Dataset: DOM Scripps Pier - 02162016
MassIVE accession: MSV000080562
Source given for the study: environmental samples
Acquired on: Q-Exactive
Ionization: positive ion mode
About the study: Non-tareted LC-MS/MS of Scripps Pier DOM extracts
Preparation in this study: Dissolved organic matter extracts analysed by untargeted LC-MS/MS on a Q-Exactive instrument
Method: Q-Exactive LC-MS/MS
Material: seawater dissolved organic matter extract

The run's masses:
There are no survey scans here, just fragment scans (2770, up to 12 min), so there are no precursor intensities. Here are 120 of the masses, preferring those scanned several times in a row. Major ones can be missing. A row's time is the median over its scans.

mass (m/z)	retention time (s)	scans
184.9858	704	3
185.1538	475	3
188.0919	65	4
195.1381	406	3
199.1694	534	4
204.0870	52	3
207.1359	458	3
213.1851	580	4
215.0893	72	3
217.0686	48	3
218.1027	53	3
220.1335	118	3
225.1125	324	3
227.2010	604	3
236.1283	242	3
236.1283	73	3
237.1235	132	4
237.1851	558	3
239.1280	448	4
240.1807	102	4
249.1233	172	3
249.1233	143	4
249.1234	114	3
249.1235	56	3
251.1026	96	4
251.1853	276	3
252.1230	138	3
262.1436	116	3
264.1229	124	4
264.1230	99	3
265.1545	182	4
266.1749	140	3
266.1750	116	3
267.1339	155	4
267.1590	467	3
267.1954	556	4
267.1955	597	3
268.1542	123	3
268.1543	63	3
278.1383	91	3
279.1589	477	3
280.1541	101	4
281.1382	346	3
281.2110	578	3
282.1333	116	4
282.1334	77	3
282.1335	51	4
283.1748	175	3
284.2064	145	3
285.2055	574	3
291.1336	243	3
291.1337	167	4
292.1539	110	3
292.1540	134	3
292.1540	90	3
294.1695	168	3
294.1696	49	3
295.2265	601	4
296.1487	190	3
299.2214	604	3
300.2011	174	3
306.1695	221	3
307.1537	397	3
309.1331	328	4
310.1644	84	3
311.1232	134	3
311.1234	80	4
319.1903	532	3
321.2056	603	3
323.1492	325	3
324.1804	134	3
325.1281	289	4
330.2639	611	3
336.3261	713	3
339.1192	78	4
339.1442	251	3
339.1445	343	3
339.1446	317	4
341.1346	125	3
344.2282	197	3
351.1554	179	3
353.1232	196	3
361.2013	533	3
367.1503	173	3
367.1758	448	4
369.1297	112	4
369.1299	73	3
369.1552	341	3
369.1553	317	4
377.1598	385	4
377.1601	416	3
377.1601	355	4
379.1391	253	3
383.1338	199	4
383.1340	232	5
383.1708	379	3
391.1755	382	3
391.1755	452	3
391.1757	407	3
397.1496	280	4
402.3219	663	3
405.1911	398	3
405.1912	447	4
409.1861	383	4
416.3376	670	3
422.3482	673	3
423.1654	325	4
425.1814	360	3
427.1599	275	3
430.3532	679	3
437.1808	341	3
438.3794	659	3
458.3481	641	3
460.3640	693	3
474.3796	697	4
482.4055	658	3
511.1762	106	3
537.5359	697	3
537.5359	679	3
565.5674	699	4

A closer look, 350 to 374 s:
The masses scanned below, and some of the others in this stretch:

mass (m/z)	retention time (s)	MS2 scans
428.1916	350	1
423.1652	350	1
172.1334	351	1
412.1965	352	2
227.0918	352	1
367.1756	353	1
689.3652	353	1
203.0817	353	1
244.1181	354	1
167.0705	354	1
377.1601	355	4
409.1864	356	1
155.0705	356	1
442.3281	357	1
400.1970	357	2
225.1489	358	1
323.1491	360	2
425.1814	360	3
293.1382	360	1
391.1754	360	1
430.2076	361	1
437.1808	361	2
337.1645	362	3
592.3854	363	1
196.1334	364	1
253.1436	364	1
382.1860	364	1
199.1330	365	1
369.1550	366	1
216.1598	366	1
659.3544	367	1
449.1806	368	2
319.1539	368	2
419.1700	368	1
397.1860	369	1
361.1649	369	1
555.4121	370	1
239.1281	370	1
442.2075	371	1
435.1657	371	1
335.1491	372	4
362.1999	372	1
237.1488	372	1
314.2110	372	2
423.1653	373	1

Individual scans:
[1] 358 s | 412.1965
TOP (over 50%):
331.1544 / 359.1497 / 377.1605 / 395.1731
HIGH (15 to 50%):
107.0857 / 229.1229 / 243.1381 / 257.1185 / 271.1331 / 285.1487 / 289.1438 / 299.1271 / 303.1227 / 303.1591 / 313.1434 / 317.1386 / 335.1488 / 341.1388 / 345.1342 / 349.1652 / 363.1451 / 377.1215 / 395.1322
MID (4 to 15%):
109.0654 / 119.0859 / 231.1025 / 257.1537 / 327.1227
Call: Ion C20H30NO8+, likely [M+NH4]+ of C20H26O8; structure open.
Peak formulas, by exact mass: m/z 107.0857 C8H11+; m/z 109.0654 C7H9O+; m/z 119.0859 C9H11+; m/z 229.1229 C15H17O2+; m/z 231.1025 C14H15O3+; m/z 243.1381 C16H19O2+; m/z 257.1537 C17H21O2+; m/z 271.1331 C17H19O3+; m/z 285.1487 C18H21O3+; m/z 289.1438 C17H21O4+; m/z 299.1271 C18H19O4+; m/z 303.1227 C17H19O5+; m/z 303.1591 C18H23O4+; m/z 313.1434 C19H21O4+; m/z 317.1386 C18H21O5+; m/z 327.1227 C19H19O5+; m/z 331.1544 C19H23O5+; m/z 335.1488 C18H23O6+; m/z 341.1388 C20H21O5+; m/z 345.1342 C19H21O6+; m/z 349.1652 C19H25O6+; m/z 359.1497 C20H23O6+; m/z 363.1451 C19H23O7+; m/z 377.1605 C20H25O7+

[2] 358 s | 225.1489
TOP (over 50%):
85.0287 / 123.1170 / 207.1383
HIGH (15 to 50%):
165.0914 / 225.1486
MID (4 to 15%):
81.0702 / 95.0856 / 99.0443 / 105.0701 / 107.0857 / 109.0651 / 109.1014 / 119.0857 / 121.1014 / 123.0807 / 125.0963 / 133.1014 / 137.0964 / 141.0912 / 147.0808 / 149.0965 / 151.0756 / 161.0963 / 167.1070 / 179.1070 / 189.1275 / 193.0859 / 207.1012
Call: Ion formula C13H21O3+; adduct and structure open.
Peak formulas, by exact mass: m/z 81.0702 C6H9+; m/z 85.0287 C4H5O2+; m/z 95.0856 C7H11+; m/z 99.0443 C5H7O2+; m/z 105.0701 C8H9+; m/z 107.0857 C8H11+; m/z 109.0651 C7H9O+; m/z 109.1014 C8H13+; m/z 119.0857 C9H11+; m/z 121.1014 C9H13+; m/z 123.0807 C8H11O+; m/z 123.1170 C9H15+; m/z 125.0963 C8H13O+; m/z 133.1014 C10H13+; m/z 137.0964 C9H13O+; m/z 141.0912 C8H13O2+; m/z 147.0808 C10H11O+; m/z 149.0965 C10H13O+; m/z 151.0756 C9H11O2+; m/z 161.0963 C11H13O+; m/z 165.0914 C10H13O2+; m/z 167.1070 C10H15O2+; m/z 179.1070 C11H15O2+; m/z 189.1275 C13H17O+; m/z 207.1383 C13H19O2+; m/z 225.1486 precursor

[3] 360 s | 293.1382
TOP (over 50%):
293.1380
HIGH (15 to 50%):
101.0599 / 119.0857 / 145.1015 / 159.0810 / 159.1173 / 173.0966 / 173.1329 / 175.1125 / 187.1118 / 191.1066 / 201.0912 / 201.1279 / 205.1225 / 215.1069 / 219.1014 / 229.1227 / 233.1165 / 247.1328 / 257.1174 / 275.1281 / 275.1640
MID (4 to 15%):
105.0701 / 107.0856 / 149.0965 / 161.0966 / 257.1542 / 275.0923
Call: Level 4: C16H21O5+.
Peak formulas, by exact mass: m/z 101.0599 C5H9O2+; m/z 105.0701 C8H9+; m/z 107.0856 C8H11+; m/z 119.0857 C9H11+; m/z 145.1015 C11H13+; m/z 149.0965 C10H13O+; m/z 159.0810 C11H11O+; m/z 159.1173 C12H15+; m/z 161.0966 C11H13O+; m/z 173.0966 C12H13O+; m/z 173.1329 C13H17+; m/z 175.1125 C12H15O+; m/z 187.1118 C13H15O+; m/z 191.1066 C12H15O2+; m/z 201.0912 C13H13O2+; m/z 201.1279 C14H17O+; m/z 205.1225 C13H17O2+; m/z 215.1069 C14H15O2+; m/z 219.1014 C13H15O3+; m/z 229.1227 C15H17O2+; m/z 247.1328 C15H19O3+; m/z 257.1174 C16H17O3+; m/z 275.1281 C16H19O4+; m/z 293.1380 precursor

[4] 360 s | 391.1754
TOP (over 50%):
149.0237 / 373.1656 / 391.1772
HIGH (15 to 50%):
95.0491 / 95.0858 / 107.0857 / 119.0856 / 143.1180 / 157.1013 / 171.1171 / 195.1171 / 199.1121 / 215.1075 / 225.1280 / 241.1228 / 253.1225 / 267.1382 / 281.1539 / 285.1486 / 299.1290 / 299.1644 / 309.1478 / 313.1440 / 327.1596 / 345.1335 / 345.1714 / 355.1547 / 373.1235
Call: Ion formula C21H27O7+; adduct and structure open.
Peak formulas, by exact mass: m/z 95.0491 C6H7O+; m/z 95.0858 C7H11+; m/z 107.0857 C8H11+; m/z 119.0856 C9H11+; m/z 149.0237 C8H5O3+; m/z 157.1013 C12H13+; m/z 171.1171 C13H15+; m/z 195.1171 C15H15+; m/z 199.1121 C14H15O+; m/z 215.1075 C14H15O2+; m/z 225.1280 C16H17O+; m/z 241.1228 C16H17O2+; m/z 253.1225 C17H17O2+; m/z 267.1382 C18H19O2+; m/z 281.1539 C19H21O2+; m/z 285.1486 C18H21O3+; m/z 299.1290 C18H19O4+; m/z 299.1644 C19H23O3+; m/z 309.1478 C20H21O3+; m/z 313.1440 C19H21O4+; m/z 327.1596 C20H23O4+; m/z 345.1335 C19H21O6+; m/z 345.1714 C20H25O5+; m/z 355.1547 C21H23O5+; m/z 373.1656 C21H25O6+; m/z 391.1772 precursor

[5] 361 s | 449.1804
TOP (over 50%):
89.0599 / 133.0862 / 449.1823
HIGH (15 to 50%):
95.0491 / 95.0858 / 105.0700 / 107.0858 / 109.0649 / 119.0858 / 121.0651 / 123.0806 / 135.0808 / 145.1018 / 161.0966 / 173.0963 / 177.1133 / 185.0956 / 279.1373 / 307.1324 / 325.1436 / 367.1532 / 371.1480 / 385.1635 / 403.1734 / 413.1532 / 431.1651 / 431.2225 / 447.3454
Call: Ion C23H29O9+, likely [M+H]+ of C23H28O9; structure open.
Peak formulas, by exact mass: m/z 89.0599 C4H9O2+; m/z 95.0491 C6H7O+; m/z 95.0858 C7H11+; m/z 105.0700 C8H9+; m/z 107.0858 C8H11+; m/z 109.0649 C7H9O+; m/z 119.0858 C9H11+; m/z 121.0651 C8H9O+; m/z 123.0806 C8H11O+; m/z 133.0862 C6H13O3+; m/z 135.0808 C9H11O+; m/z 145.1018 C11H13+; m/z 161.0966 C11H13O+; m/z 173.0963 C12H13O+; m/z 177.1133 C8H17O4+; m/z 185.0956 C13H13O+; m/z 279.1373 C19H19O2+; m/z 307.1324 C20H19O3+; m/z 325.1436 C20H21O4+; m/z 367.1532 C22H23O5+; m/z 371.1480 C21H23O6+; m/z 385.1635 C22H25O6+; m/z 449.1823 precursor

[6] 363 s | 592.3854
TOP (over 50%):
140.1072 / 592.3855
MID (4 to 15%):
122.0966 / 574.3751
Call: Ion formula C33H54NO8+; adduct and structure open.
Peak formulas, by exact mass: m/z 122.0966 C8H12N+; m/z 140.1072 C8H14NO+; m/z 574.3751 C33H52NO7+; m/z 592.3855 precursor

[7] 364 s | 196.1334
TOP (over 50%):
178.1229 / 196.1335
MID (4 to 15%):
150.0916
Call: Ion formula C11H18NO2+; adduct and structure open.
Peak formulas, by exact mass: m/z 150.0916 C9H12NO+; m/z 178.1229 C11H16NO+; m/z 196.1335 precursor

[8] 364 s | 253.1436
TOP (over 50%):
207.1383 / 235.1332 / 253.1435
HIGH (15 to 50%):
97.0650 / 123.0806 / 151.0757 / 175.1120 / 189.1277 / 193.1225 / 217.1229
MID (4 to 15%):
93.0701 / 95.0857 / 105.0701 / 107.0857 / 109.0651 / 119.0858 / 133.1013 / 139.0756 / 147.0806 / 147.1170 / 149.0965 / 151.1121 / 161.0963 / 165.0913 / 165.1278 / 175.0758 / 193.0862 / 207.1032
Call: Ion C14H21O4+, likely [M+H]+ of C14H20O4; structure open.
Peak formulas, by exact mass: m/z 93.0701 C7H9+; m/z 95.0857 C7H11+; m/z 97.0650 C6H9O+; m/z 105.0701 C8H9+; m/z 107.0857 C8H11+; m/z 109.0651 C7H9O+; m/z 119.0858 C9H11+; m/z 123.0806 C8H11O+; m/z 133.1013 C10H13+; m/z 139.0756 C8H11O2+; m/z 147.0806 C10H11O+; m/z 147.1170 C11H15+; m/z 149.0965 C10H13O+; m/z 151.0757 C9H11O2+; m/z 151.1121 C10H15O+; m/z 161.0963 C11H13O+; m/z 165.0913 C10H13O2+; m/z 165.1278 C11H17O+; m/z 175.0758 C11H11O2+; m/z 175.1120 C12H15O+; m/z 189.1277 C13H17O+; m/z 193.0862 C11H13O3+; m/z 193.1225 C12H17O2+; m/z 207.1383 C13H19O2+; m/z 217.1229 C14H17O2+; m/z 235.1332 C14H19O3+; m/z 253.1435 precursor

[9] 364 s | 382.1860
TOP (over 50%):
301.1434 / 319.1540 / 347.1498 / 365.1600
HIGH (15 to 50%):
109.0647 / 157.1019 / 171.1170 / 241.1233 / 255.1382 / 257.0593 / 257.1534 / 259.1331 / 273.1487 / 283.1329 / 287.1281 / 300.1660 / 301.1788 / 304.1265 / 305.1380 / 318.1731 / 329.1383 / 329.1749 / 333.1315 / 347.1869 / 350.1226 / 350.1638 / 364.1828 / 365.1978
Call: Ion C19H28NO7+, likely [M+NH4]+ of C19H24O7; structure open.
Peak formulas, by exact mass: m/z 109.0647 C7H9O+; m/z 157.1019 C12H13+; m/z 171.1170 C13H15+; m/z 241.1233 C16H17O2+; m/z 255.1382 C17H19O2+; m/z 257.1534 C17H21O2+; m/z 259.1331 C16H19O3+; m/z 273.1487 C17H21O3+; m/z 283.1329 C18H19O3+; m/z 287.1281 C17H19O4+; m/z 301.1434 C18H21O4+; m/z 305.1380 C17H21O5+; m/z 319.1540 C18H23O5+; m/z 329.1383 C19H21O5+; m/z 347.1498 C19H23O6+; m/z 365.1600 C19H25O7+

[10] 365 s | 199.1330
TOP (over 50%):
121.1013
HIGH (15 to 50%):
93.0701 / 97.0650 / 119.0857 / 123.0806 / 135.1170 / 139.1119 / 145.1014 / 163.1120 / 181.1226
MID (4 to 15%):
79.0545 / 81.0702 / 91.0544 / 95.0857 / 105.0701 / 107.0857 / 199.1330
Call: Ion formula C11H19O3+; adduct and structure open.
Peak formulas, by exact mass: m/z 79.0545 C6H7+; m/z 81.0702 C6H9+; m/z 91.0544 C7H7+; m/z 93.0701 C7H9+; m/z 95.0857 C7H11+; m/z 97.0650 C6H9O+; m/z 105.0701 C8H9+; m/z 107.0857 C8H11+; m/z 119.0857 C9H11+; m/z 121.1013 C9H13+; m/z 123.0806 C8H11O+; m/z 135.1170 C10H15+; m/z 139.1119 C9H15O+; m/z 145.1014 C11H13+; m/z 163.1120 C11H15O+; m/z 181.1226 C11H17O2+; m/z 199.1330 precursor

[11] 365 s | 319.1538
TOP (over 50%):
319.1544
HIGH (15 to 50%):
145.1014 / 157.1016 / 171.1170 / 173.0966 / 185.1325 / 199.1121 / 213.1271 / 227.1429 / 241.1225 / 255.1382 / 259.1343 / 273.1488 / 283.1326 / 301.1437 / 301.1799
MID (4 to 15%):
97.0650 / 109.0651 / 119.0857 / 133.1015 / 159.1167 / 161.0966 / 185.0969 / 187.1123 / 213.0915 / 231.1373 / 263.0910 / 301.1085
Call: Ion formula C18H23O5+; adduct and structure open.
Peak formulas, by exact mass: m/z 97.0650 C6H9O+; m/z 109.0651 C7H9O+; m/z 119.0857 C9H11+; m/z 133.1015 C10H13+; m/z 145.1014 C11H13+; m/z 157.1016 C12H13+; m/z 159.1167 C12H15+; m/z 161.0966 C11H13O+; m/z 171.1170 C13H15+; m/z 173.0966 C12H13O+; m/z 185.0969 C13H13O+; m/z 185.1325 C14H17+; m/z 187.1123 C13H15O+; m/z 199.1121 C14H15O+; m/z 213.0915 C14H13O2+; m/z 213.1271 C15H17O+; m/z 227.1429 C16H19O+; m/z 231.1373 C15H19O2+; m/z 241.1225 C16H17O2+; m/z 255.1382 C17H19O2+; m/z 259.1343 C16H19O3+; m/z 263.0910 C14H15O5+; m/z 273.1488 C17H21O3+; m/z 283.1326 C18H19O3+; m/z 301.1437 C18H21O4+; m/z 319.1544 precursor

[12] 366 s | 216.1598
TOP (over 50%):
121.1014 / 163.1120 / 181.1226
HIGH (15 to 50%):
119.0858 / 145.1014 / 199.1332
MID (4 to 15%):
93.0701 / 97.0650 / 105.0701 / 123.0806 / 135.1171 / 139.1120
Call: Ion C11H22NO3+, likely [M+NH4]+ of C11H18O3; structure open.
Peak formulas, by exact mass: m/z 93.0701 C7H9+; m/z 97.0650 C6H9O+; m/z 105.0701 C8H9+; m/z 119.0858 C9H11+; m/z 121.1014 C9H13+; m/z 123.0806 C8H11O+; m/z 135.1171 C10H15+; m/z 139.1120 C9H15O+; m/z 145.1014 C11H13+; m/z 163.1120 C11H15O+; m/z 181.1226 C11H17O2+; m/z 199.1332 C11H19O3+
Possible structures for C11H18O3 [M+NH4]+ (probability): 5-(6-oxoheptyl)oxolan-2-one, CC(=O)CCCCCC1CCC(=O)O1 (0.30); undecane-2,5,10-trione, CC(=O)CCCCC(=O)CCC(C)=O (0.12); CC(=O)CCCCC1OC(=O)CC1C (in silico) (0.04); not listed (0.54)

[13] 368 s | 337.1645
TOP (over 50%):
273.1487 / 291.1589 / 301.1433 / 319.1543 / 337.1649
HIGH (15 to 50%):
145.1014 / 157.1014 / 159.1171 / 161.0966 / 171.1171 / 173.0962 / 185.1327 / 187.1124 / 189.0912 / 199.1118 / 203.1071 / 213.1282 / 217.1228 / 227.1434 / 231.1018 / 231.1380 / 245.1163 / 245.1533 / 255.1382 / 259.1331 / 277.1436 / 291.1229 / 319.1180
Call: Ion formula C18H25O6+; adduct and structure open.
Peak formulas, by exact mass: m/z 145.1014 C11H13+; m/z 157.1014 C12H13+; m/z 159.1171 C12H15+; m/z 161.0966 C11H13O+; m/z 171.1171 C13H15+; m/z 173.0962 C12H13O+; m/z 185.1327 C14H17+; m/z 187.1124 C13H15O+; m/z 189.0912 C12H13O2+; m/z 199.1118 C14H15O+; m/z 203.1071 C13H15O2+; m/z 213.1282 C15H17O+; m/z 217.1228 C14H17O2+; m/z 227.1434 C16H19O+; m/z 231.1018 C14H15O3+; m/z 231.1380 C15H19O2+; m/z 245.1533 C16H21O2+; m/z 255.1382 C17H19O2+; m/z 259.1331 C16H19O3+; m/z 273.1487 C17H21O3+; m/z 277.1436 C16H21O4+; m/z 291.1229 C16H19O5+; m/z 291.1589 C17H23O4+; m/z 301.1433 C18H21O4+; m/z 319.1543 C18H23O5+; m/z 337.1649 precursor

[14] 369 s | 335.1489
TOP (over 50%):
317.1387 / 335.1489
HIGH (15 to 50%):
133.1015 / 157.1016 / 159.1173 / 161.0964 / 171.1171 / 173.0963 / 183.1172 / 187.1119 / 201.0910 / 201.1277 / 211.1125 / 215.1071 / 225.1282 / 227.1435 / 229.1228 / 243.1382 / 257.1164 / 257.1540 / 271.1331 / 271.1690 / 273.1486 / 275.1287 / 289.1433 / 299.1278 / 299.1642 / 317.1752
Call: Ion formula C18H23O6+; adduct and structure open.
Peak formulas, by exact mass: m/z 133.1015 C10H13+; m/z 157.1016 C12H13+; m/z 159.1173 C12H15+; m/z 161.0964 C11H13O+; m/z 171.1171 C13H15+; m/z 173.0963 C12H13O+; m/z 183.1172 C14H15+; m/z 187.1119 C13H15O+; m/z 201.0910 C13H13O2+; m/z 201.1277 C14H17O+; m/z 211.1125 C15H15O+; m/z 215.1071 C14H15O2+; m/z 225.1282 C16H17O+; m/z 227.1435 C16H19O+; m/z 229.1228 C15H17O2+; m/z 243.1382 C16H19O2+; m/z 257.1540 C17H21O2+; m/z 271.1331 C17H19O3+; m/z 273.1486 C17H21O3+; m/z 275.1287 C16H19O4+; m/z 289.1433 C17H21O4+; m/z 299.1278 C18H19O4+; m/z 317.1387 C18H21O5+; m/z 335.1489 precursor

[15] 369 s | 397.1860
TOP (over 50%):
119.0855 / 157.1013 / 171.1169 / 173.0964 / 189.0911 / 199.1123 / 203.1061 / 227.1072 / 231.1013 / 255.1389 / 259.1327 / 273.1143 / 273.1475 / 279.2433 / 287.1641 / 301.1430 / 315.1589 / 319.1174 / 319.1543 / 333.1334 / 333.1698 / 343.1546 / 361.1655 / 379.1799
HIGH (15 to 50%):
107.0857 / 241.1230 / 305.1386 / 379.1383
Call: Ion C20H29O8+, likely [M+H]+ of C20H28O8; structure open.
Peak formulas, by exact mass: m/z 107.0857 C8H11+; m/z 119.0855 C9H11+; m/z 157.1013 C12H13+; m/z 171.1169 C13H15+; m/z 173.0964 C12H13O+; m/z 189.0911 C12H13O2+; m/z 199.1123 C14H15O+; m/z 203.1061 C13H15O2+; m/z 231.1013 C14H15O3+; m/z 255.1389 C17H19O2+; m/z 259.1327 C16H19O3+; m/z 287.1641 C18H23O3+; m/z 301.1430 C18H21O4+; m/z 305.1386 C17H21O5+; m/z 315.1589 C19H23O4+; m/z 319.1174 C17H19O6+; m/z 319.1543 C18H23O5+; m/z 333.1334 C18H21O6+; m/z 333.1698 C19H25O5+; m/z 343.1546 C20H23O5+; m/z 361.1655 C20H25O6+

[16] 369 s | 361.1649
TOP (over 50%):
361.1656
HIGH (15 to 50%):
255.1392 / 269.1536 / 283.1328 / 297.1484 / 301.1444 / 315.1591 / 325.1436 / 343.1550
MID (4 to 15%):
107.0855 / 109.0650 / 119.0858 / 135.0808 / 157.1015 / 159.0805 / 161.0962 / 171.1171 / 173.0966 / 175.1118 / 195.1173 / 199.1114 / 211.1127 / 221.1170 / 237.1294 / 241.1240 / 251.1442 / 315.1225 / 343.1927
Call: Ion formula C20H25O6+; adduct and structure open.
Peak formulas, by exact mass: m/z 107.0855 C8H11+; m/z 109.0650 C7H9O+; m/z 119.0858 C9H11+; m/z 135.0808 C9H11O+; m/z 157.1015 C12H13+; m/z 159.0805 C11H11O+; m/z 161.0962 C11H13O+; m/z 171.1171 C13H15+; m/z 173.0966 C12H13O+; m/z 175.1118 C12H15O+; m/z 195.1173 C15H15+; m/z 199.1114 C14H15O+; m/z 211.1127 C15H15O+; m/z 221.1170 C13H17O3+; m/z 251.1442 C18H19O+; m/z 255.1392 C17H19O2+; m/z 269.1536 C18H21O2+; m/z 283.1328 C18H19O3+; m/z 297.1484 C19H21O3+; m/z 301.1444 C18H21O4+; m/z 315.1225 C18H19O5+; m/z 315.1591 C19H23O4+; m/z 325.1436 C20H21O4+; m/z 343.1550 C20H23O5+; m/z 361.1656 precursor

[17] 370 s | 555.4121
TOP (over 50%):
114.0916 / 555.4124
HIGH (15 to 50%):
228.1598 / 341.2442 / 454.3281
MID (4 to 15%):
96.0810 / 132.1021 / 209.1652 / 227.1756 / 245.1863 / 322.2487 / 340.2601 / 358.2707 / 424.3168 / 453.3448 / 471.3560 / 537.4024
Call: Ion C29H55N4O6+, likely [M+H]+ of C29H54N4O6; structure open.
Peak formulas, by exact mass: m/z 96.0810 C6H10N+; m/z 114.0916 C6H12NO+; m/z 132.1021 C6H14NO2+; m/z 209.1652 C12H21N2O+; m/z 227.1756 C12H23N2O2+; m/z 228.1598 C12H22NO3+; m/z 245.1863 C12H25N2O3+; m/z 322.2487 C18H32N3O2+; m/z 340.2601 C18H34N3O3+; m/z 341.2442 C18H33N2O4+; m/z 358.2707 C18H36N3O4+; m/z 424.3168 C23H42N3O4+; m/z 453.3448 C24H45N4O4+; m/z 454.3281 C24H44N3O5+; m/z 471.3560 C24H47N4O5+; m/z 537.4024 C29H53N4O5+; m/z 555.4124 precursor
Possible structures for C29H54N4O6 [M+H]+ (probability): CCCCC(=O)NCCCCCC(=O)NCCCCCC(=O)NCCCCCC(=O)NCCCCCC(=O)O (in silico) (0.16); not listed (0.84)

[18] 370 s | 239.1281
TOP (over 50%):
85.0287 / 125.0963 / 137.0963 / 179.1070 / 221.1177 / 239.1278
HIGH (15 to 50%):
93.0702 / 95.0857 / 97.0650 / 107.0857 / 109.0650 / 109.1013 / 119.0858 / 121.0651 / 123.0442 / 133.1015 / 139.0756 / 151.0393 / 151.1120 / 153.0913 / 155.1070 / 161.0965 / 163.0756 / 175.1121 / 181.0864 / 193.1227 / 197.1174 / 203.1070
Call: Ion C13H19O4+, likely [M+H]+ of C13H18O4; structure open.
Peak formulas, by exact mass: m/z 85.0287 C4H5O2+; m/z 93.0702 C7H9+; m/z 95.0857 C7H11+; m/z 97.0650 C6H9O+; m/z 107.0857 C8H11+; m/z 109.0650 C7H9O+; m/z 109.1013 C8H13+; m/z 119.0858 C9H11+; m/z 121.0651 C8H9O+; m/z 123.0442 C7H7O2+; m/z 125.0963 C8H13O+; m/z 133.1015 C10H13+; m/z 137.0963 C9H13O+; m/z 139.0756 C8H11O2+; m/z 151.0393 C8H7O3+; m/z 151.1120 C10H15O+; m/z 153.0913 C9H13O2+; m/z 155.1070 C9H15O2+; m/z 161.0965 C11H13O+; m/z 163.0756 C10H11O2+; m/z 175.1121 C12H15O+; m/z 179.1070 C11H15O2+; m/z 181.0864 C10H13O3+; m/z 193.1227 C12H17O2+; m/z 197.1174 C11H17O3+; m/z 203.1070 C13H15O2+; m/z 221.1177 C13H17O3+; m/z 239.1278 precursor

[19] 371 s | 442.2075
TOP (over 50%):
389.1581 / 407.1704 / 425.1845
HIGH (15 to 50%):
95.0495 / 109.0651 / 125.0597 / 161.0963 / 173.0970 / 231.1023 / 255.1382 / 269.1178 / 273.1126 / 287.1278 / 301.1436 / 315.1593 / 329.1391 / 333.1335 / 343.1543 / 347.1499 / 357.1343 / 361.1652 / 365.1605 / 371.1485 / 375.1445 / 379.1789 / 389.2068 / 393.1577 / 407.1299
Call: Ion formula C21H32NO9+; adduct and structure open.
Peak formulas, by exact mass: m/z 95.0495 C6H7O+; m/z 109.0651 C7H9O+; m/z 125.0597 C7H9O2+; m/z 161.0963 C11H13O+; m/z 173.0970 C12H13O+; m/z 231.1023 C14H15O3+; m/z 301.1436 C18H21O4+; m/z 315.1593 C19H23O4+; m/z 329.1391 C19H21O5+; m/z 333.1335 C18H21O6+; m/z 343.1543 C20H23O5+; m/z 347.1499 C19H23O6+; m/z 357.1343 C20H21O6+; m/z 361.1652 C20H25O6+; m/z 365.1605 C19H25O7+; m/z 371.1485 C21H23O6+; m/z 375.1445 C20H23O7+; m/z 389.2068 C18H31NO8+•; m/z 407.1704 C21H27O8+

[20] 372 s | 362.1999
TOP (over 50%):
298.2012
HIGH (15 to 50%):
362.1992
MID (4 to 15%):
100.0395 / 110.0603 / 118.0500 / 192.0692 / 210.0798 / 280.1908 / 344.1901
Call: Ion formula probably C17H32NO5S+. Another ion of the same compound would help confirm this.
Peak formulas, by exact mass: m/z 100.0395 C4H6NO2+; m/z 110.0603 C6H8NO+; m/z 118.0500 C4H8NO3+; m/z 192.0692 C7H14NO3S+; m/z 210.0798 C7H16NO4S+; m/z 280.1908 C16H26NO3+; m/z 298.2012 C16H28NO4+; m/z 344.1901 C17H30NO4S+; m/z 362.1992 precursor

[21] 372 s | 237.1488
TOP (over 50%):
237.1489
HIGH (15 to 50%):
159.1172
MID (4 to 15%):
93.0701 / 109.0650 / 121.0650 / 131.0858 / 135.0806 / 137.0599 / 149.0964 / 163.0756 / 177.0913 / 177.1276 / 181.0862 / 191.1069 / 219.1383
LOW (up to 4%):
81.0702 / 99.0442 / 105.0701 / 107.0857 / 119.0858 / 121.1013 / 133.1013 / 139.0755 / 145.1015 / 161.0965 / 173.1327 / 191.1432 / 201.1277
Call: Ion C14H21O3+, likely [M+H]+ of C14H20O3; structure open.
Peak formulas, by exact mass: m/z 81.0702 C6H9+; m/z 93.0701 C7H9+; m/z 99.0442 C5H7O2+; m/z 105.0701 C8H9+; m/z 107.0857 C8H11+; m/z 109.0650 C7H9O+; m/z 119.0858 C9H11+; m/z 121.0650 C8H9O+; m/z 121.1013 C9H13+; m/z 131.0858 C10H11+; m/z 133.1013 C10H13+; m/z 135.0806 C9H11O+; m/z 137.0599 C8H9O2+; m/z 139.0755 C8H11O2+; m/z 145.1015 C11H13+; m/z 149.0964 C10H13O+; m/z 159.1172 C12H15+; m/z 161.0965 C11H13O+; m/z 163.0756 C10H11O2+; m/z 173.1327 C13H17+; m/z 177.0913 C11H13O2+; m/z 177.1276 C12H17O+; m/z 181.0862 C10H13O3+; m/z 191.1069 C12H15O2+; m/z 191.1432 C13H19O+; m/z 201.1277 C14H17O+; m/z 219.1383 C14H19O2+; m/z 237.1489 precursor

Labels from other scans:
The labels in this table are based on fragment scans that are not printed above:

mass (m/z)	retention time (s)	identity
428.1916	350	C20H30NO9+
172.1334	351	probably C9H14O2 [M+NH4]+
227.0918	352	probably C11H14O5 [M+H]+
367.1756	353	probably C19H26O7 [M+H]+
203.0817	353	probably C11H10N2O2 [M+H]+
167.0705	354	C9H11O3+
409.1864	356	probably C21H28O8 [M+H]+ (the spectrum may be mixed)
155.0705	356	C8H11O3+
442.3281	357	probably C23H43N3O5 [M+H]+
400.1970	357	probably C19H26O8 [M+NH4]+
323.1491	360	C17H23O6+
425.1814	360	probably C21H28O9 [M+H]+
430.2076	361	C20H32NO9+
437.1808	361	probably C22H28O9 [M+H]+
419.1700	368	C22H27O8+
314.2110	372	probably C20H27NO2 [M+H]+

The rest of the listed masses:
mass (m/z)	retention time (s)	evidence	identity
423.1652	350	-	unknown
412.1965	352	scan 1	probably C20H26O8 [M+NH4]+
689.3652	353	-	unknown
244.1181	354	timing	probably [M+NH4]+ of the molecule that gives 227.0918 (C11H14O5)
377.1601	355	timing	probably [M+H-H2O]+ of the molecule that gives 412.1965 (C20H26O8)
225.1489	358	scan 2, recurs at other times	C13H21O3+ (perhaps background, or a peak's tail)
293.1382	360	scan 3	C16H21O5+
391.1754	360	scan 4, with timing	probably [M+H-H2O]+ of the molecule that gives 409.1864 (C21H28O8)
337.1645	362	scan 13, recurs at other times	C18H25O6+ (perhaps background, or a peak's tail)
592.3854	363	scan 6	C33H54NO8+
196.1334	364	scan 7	C11H18NO2+
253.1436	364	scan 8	probably C14H20O4 [M+H]+
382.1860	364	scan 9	probably C19H24O7 [M+NH4]+
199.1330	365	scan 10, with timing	probably [M+H]+ of the molecule that gives 216.1598 (C11H18O3)
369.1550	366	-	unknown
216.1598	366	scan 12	probably C11H18O3 [M+NH4]+
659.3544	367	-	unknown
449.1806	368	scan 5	probably C23H28O9 [M+H]+
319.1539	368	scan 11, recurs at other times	C18H23O5+ (perhaps background, or a peak's tail)
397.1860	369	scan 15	probably C20H28O8 [M+H]+
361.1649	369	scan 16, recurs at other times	C20H25O6+ (perhaps background, or a peak's tail)
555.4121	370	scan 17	probably C29H54N4O6 [M+H]+
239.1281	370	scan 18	probably C13H18O4 [M+H]+
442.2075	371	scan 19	C21H32NO9+
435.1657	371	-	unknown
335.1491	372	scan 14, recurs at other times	C18H23O6+ (perhaps background, or a peak's tail)
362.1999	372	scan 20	tentatively C17H32NO5S+
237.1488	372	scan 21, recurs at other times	probably C14H20O3 [M+H]+ (perhaps background, or a peak's tail)
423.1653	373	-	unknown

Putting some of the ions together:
- At 352 s, 2 masses probably come from one molecule, C20H26O8: 412.1965 [M+NH4]+ and 377.1601 [M+H-H2O]+.
- At 352 s, 2 masses probably come from one molecule, C11H14O5: 227.0918 [M+H]+ and 244.1181 [M+NH4]+.
- At 356 s, 2 masses probably come from one molecule, C21H28O8: 409.1864 [M+H]+ and 391.1754 [M+H-H2O]+.
- At 366 s, 2 masses probably come from one molecule, C11H18O3: 216.1598 [M+NH4]+ and 199.1330 [M+H]+.